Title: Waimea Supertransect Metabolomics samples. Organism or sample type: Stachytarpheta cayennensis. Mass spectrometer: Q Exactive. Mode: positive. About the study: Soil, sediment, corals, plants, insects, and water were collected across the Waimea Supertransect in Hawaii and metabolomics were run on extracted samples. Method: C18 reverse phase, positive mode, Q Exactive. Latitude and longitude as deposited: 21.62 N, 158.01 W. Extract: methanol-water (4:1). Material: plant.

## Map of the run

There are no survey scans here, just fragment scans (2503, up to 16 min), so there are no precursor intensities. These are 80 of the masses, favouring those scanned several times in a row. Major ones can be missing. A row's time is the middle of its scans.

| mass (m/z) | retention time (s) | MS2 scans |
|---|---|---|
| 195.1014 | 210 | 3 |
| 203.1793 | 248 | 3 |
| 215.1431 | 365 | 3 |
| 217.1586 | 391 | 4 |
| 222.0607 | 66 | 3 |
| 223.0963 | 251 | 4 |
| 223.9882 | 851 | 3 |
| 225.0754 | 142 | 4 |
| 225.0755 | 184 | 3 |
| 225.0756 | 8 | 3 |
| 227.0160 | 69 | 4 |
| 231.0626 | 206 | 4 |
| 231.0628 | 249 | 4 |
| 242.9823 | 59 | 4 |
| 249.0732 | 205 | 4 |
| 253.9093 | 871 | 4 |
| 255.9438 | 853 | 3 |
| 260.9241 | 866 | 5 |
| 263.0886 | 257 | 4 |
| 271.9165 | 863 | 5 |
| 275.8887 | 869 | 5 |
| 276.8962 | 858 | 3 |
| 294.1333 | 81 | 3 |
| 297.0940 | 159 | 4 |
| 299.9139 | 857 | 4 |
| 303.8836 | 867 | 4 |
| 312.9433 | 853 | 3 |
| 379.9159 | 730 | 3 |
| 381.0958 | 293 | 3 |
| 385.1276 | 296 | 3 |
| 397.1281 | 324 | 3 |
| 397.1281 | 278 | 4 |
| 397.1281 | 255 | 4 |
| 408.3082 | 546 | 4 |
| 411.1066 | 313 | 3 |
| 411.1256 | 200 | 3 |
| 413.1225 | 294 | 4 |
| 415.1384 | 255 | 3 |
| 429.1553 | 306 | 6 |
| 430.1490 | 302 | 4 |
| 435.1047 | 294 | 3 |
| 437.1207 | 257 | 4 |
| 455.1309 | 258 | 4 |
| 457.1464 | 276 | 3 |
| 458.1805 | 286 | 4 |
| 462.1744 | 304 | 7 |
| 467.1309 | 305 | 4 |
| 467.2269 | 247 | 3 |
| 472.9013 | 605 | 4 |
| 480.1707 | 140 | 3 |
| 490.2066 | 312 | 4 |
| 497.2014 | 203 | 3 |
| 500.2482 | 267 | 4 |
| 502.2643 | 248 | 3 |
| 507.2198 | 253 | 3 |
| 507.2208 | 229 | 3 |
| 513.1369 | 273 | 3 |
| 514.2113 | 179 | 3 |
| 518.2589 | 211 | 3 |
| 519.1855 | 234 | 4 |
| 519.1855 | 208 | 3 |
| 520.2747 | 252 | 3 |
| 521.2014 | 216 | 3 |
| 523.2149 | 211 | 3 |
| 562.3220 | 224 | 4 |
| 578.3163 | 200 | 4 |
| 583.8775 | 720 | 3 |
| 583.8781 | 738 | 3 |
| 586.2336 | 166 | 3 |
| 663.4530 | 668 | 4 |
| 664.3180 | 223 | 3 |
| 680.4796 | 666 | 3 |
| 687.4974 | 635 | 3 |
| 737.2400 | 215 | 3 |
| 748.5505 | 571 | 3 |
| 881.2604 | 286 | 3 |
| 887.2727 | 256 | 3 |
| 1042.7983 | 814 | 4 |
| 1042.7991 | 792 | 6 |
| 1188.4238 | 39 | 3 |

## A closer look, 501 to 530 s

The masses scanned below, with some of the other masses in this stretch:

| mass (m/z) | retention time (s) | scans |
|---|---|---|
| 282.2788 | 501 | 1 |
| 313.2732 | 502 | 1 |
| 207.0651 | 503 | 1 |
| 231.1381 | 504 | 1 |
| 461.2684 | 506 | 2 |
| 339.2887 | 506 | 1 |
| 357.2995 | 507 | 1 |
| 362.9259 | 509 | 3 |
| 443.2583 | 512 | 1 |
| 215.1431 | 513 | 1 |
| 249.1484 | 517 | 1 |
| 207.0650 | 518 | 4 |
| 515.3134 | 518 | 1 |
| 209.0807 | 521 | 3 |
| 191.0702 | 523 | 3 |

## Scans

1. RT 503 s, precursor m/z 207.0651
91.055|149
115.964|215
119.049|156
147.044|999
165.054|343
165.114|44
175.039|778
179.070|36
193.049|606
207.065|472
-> The ion is C11H11O4+. (p = 1.00).
Fragment ions: 91.055 C7H7+; 119.049 C8H7O+ (loss of C3H4O3); 147.044 C9H7O2+ (loss of C2H4O2); 165.054 C9H9O3+ (loss of C2H2O); 175.039 C10H7O3+ (loss of CH4O); 193.049 C10H9O4+ (loss of CH2); 207.065 C11H11O4+ precursor

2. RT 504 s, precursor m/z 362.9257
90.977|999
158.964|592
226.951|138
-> Likely salt cluster ion. (p = 0.94)

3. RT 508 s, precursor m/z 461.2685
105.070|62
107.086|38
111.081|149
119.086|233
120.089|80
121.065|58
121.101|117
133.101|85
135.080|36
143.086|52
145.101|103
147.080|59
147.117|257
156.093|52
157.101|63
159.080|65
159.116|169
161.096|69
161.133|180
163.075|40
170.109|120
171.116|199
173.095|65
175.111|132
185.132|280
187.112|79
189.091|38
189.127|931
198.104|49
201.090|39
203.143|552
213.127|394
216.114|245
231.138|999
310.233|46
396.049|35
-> Tentative composition C30H37O4+. (p = 0.50).
Fragment ions: 105.070 C8H9+; 111.081 C7H11O+; 119.086 C9H11+; 121.065 C8H9O+; 121.101 C9H13+; 133.101 C10H13+; 143.086 C11H11+; 145.101 C11H13+; 147.080 C10H11O+; 147.117 C11H15+; 157.101 C12H13+; 159.080 C11H11O+; 159.116 C12H15+; 161.096 C11H13O+; 161.133 C12H17+; 170.109 C13H14+•; 171.116 C13H15+; 173.095 C12H13O+; 175.111 C12H15O+; 185.132 C14H17+; 187.112 C13H15O+; 189.127 C13H17O+; 203.143 C14H19O+; 213.127 C15H17O+; 216.114 C14H16O2+•; 231.138 C15H19O2+

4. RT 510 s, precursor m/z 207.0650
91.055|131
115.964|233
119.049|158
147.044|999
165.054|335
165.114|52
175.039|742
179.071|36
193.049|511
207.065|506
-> The ion is C11H11O4+. (p = 1.00).
Fragment ions: 91.055 C7H7+; 119.049 C8H7O+ (loss of C3H4O3); 147.044 C9H7O2+ (loss of C2H4O2); 165.054 C9H9O3+ (loss of C2H2O); 175.039 C10H7O3+ (loss of CH4O); 193.049 C10H9O4+ (loss of CH2); 207.065 C11H11O4+ precursor

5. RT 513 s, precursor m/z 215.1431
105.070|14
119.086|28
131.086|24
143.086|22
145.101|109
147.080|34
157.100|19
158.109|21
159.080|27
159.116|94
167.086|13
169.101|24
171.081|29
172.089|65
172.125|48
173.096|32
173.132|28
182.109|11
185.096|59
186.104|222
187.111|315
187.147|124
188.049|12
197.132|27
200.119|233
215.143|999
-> The ion is C15H19O+. (p = 1.00).
Fragment ions: 105.070 C8H9+; 119.086 C9H11+ (loss of C6H8O); 131.086 C10H11+ (loss of C5H8O); 143.086 C11H11+ (loss of C4H8O); 145.101 C11H13+ (loss of C4H6O); 147.080 C10H11O+ (loss of C5H8); 157.100 C12H13+ (loss of C3H6O); 159.080 C11H11O+ (loss of C4H8); 159.116 C12H15+ (loss of C3H4O); 167.086 C13H11+; 169.101 C13H13+ (loss of C2H6O); 171.081 C12H11O+ (loss of C3H8); 172.089 C12H12O+•; 172.125 C13H16+•; 173.096 C12H13O+ (loss of C3H6); 173.132 C13H17+ (loss of C2H2O); 185.096 C13H13O+ (loss of C2H6); 186.104 C13H14O+•; 187.111 C13H15O+ (loss of C2H4); 187.147 C14H19+ (loss of CO); 197.132 C15H17+ (loss of H2O); 200.119 C14H16O+•; 215.143 C15H19O+ precursor

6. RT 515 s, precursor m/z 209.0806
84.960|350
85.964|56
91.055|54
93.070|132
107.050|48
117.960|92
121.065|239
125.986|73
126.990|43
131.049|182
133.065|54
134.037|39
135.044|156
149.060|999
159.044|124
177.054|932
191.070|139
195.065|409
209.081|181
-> The ion is C11H13O4+. (p = 1.00).
Fragment ions: 91.055 C7H7+; 93.070 C7H9+; 107.050 C7H7O+; 121.065 C8H9O+ (loss of C3H4O3); 131.049 C9H7O+ (loss of C2H6O3); 133.065 C9H9O+ (loss of C2H4O3); 135.044 C8H7O2+ (loss of C3H6O2); 149.060 C9H9O2+ (loss of C2H4O2); 159.044 C10H7O2+; 177.054 C10H9O3+ (loss of CH4O); 191.070 C11H11O3+ (loss of H2O); 195.065 C10H11O4+ (loss of CH2); 209.081 C11H13O4+ precursor

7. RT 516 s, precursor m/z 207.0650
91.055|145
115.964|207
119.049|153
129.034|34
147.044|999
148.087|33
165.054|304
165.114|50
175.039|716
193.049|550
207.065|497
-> The ion is C11H11O4+. (p = 1.00).
Fragment ions: 91.055 C7H7+; 119.049 C8H7O+ (loss of C3H4O3); 147.044 C9H7O2+ (loss of C2H4O2); 165.054 C9H9O3+ (loss of C2H2O); 175.039 C10H7O3+ (loss of CH4O); 193.049 C10H9O4+ (loss of CH2); 207.065 C11H11O4+ precursor

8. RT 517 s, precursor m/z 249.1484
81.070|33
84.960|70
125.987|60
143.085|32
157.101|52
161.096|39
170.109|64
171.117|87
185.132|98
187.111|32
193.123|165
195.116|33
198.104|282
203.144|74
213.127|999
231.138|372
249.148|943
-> The ion is C15H21O3+. (p = 1.00).
Fragment ions: 157.101 C12H13+ (loss of C3H8O3); 171.117 C13H15+ (loss of C2H6O3); 185.132 C14H17+ (loss of CH2O2 + H2O); 193.123 C12H17O2+ (loss of C3H4O); 198.104 C14H14O+•; 203.144 C14H19O+ (loss of CH2O2); 213.127 C15H17O+ (loss of 2 H2O); 231.138 C15H19O2+ (loss of H2O); 249.148 C15H21O3+ precursor

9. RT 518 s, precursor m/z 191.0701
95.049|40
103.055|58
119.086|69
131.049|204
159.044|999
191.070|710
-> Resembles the [M+H-H2O]+ spectrum of Sinapyl alcohol (COc1cc(C=CCO)cc(OC)c1O, m/z 193.0859); the precursor differs by -H2. Ion formula C11H11O3+. The formula is firmer than the structure.
Fragment ions: 95.049 C6H7O+ (loss of C5H4O2); 103.055 C8H7+ (loss of C3H4O3); 119.086 C9H11+ (loss of C2O3); 131.049 C9H7O+ (loss of C2H4O2); 159.044 C10H7O2+ (loss of CH4O); 191.070 C11H11O3+ precursor

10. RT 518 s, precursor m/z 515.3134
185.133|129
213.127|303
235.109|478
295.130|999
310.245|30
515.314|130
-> Ranked ion formulas (unconfirmed): C27H48O7P+ 0.30.

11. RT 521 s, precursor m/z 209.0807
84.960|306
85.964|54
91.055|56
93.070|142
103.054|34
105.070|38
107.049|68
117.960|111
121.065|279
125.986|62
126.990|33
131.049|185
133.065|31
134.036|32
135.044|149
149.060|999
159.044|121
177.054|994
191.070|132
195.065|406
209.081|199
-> The ion is C11H13O4+. (p = 1.00).
Fragment ions: 91.055 C7H7+; 93.070 C7H9+; 107.049 C7H7O+; 121.065 C8H9O+ (loss of C3H4O3); 131.049 C9H7O+ (loss of C2H6O3); 135.044 C8H7O2+ (loss of C3H6O2); 149.060 C9H9O2+ (loss of C2H4O2); 159.044 C10H7O2+; 177.054 C10H9O3+ (loss of CH4O); 191.070 C11H11O3+ (loss of H2O); 195.065 C10H11O4+ (loss of CH2); 209.081 C11H13O4+ precursor

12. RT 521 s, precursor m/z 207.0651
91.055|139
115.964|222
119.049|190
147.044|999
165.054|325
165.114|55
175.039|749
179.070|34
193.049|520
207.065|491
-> The ion is C11H11O4+. (p = 1.00).
Fragment ions: 91.055 C7H7+; 119.049 C8H7O+ (loss of C3H4O3); 147.044 C9H7O2+ (loss of C2H4O2); 165.054 C9H9O3+ (loss of C2H2O); 175.039 C10H7O3+ (loss of CH4O); 193.049 C10H9O4+ (loss of CH2); 207.065 C11H11O4+ precursor

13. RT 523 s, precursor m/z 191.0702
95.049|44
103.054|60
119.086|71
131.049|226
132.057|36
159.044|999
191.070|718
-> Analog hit: Sinapyl alcohol | COc1cc(C=CCO)cc(OC)c1O | [M+H-H2O]+ | delta -2.0157 | -H2. Ion formula C11H11O3+. Treat the relationship as a lead only.
Fragment ions: 95.049 C6H7O+ (loss of C5H4O2); 103.054 C8H7+ (loss of C3H4O3); 119.086 C9H11+ (loss of C2O3); 131.049 C9H7O+ (loss of C2H4O2); 159.044 C10H7O2+ (loss of CH4O); 191.070 C11H11O3+ precursor

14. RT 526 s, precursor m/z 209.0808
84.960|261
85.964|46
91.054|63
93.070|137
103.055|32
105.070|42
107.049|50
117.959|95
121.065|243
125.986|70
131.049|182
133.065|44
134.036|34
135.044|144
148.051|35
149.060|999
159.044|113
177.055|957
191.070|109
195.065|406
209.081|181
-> The ion is C11H13O4+. (p = 1.00).
Fragment ions: 91.054 C7H7+; 93.070 C7H9+; 105.070 C8H9+; 107.049 C7H7O+; 121.065 C8H9O+ (loss of C3H4O3); 131.049 C9H7O+ (loss of C2H6O3); 133.065 C9H9O+ (loss of C2H4O3); 135.044 C8H7O2+ (loss of C3H6O2); 149.060 C9H9O2+ (loss of C2H4O2); 159.044 C10H7O2+; 177.055 C10H9O3+ (loss of CH4O); 191.070 C11H11O3+ (loss of H2O); 195.065 C10H11O4+ (loss of CH2); 209.081 C11H13O4+ precursor

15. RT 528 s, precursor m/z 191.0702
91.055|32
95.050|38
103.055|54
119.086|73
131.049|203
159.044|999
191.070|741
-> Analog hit: Sinapyl alcohol | COc1cc(C=CCO)cc(OC)c1O | [M+H-H2O]+ | delta -2.0157 | -H2. Ion formula C11H11O3+. Treat the relationship as a lead only.
Fragment ions: 91.055 C7H7+; 95.050 C6H7O+ (loss of C5H4O2); 103.055 C8H7+ (loss of C3H4O3); 119.086 C9H11+ (loss of C2O3); 131.049 C9H7O+ (loss of C2H4O2); 159.044 C10H7O2+ (loss of CH4O); 191.070 C11H11O3+ precursor

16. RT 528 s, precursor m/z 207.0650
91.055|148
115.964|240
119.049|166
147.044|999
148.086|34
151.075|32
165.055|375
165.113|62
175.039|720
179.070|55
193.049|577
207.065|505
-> The ion is C11H11O4+. (p = 1.00).
Fragment ions: 91.055 C7H7+; 119.049 C8H7O+ (loss of C3H4O3); 147.044 C9H7O2+ (loss of C2H4O2); 165.055 C9H9O3+ (loss of C2H2O); 175.039 C10H7O3+ (loss of CH4O); 179.070 C10H11O3+ (loss of CO); 193.049 C10H9O4+ (loss of CH2); 207.065 C11H11O4+ precursor

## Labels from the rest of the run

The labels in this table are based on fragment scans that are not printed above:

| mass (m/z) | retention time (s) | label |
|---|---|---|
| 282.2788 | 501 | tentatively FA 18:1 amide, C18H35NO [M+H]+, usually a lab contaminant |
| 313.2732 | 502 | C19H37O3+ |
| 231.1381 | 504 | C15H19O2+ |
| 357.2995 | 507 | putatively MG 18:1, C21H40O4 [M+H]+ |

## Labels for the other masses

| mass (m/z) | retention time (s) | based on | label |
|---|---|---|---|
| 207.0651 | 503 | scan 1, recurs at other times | C11H11O4+ (perhaps background, or a peak's tail) |
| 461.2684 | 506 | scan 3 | tentatively C30H37O4+ |
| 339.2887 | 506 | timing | probably [M+H-H2O]+ of the molecule that gives 357.2995 (putatively MG 18:1) |
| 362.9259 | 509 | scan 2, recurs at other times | probably a salt cluster ion (perhaps background, or a peak's tail) |
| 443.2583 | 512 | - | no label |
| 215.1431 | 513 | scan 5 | C15H19O+ |
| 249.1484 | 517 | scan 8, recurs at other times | C15H21O3+ (perhaps background, or a peak's tail) |
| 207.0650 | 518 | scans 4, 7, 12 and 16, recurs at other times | C11H11O4+ (perhaps background, or a peak's tail) |
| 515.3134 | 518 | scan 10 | no label |
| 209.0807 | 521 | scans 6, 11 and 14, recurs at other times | C11H13O4+ (perhaps background, or a peak's tail) |
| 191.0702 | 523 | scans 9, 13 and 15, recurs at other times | C11H11O3+ (perhaps background, or a peak's tail) |

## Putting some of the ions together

- At 507 s, 2 masses probably come from one molecule, putatively MG 18:1 (C21H40O4): 357.2995 [M+H]+ and 339.2887 [M+H-H2O]+.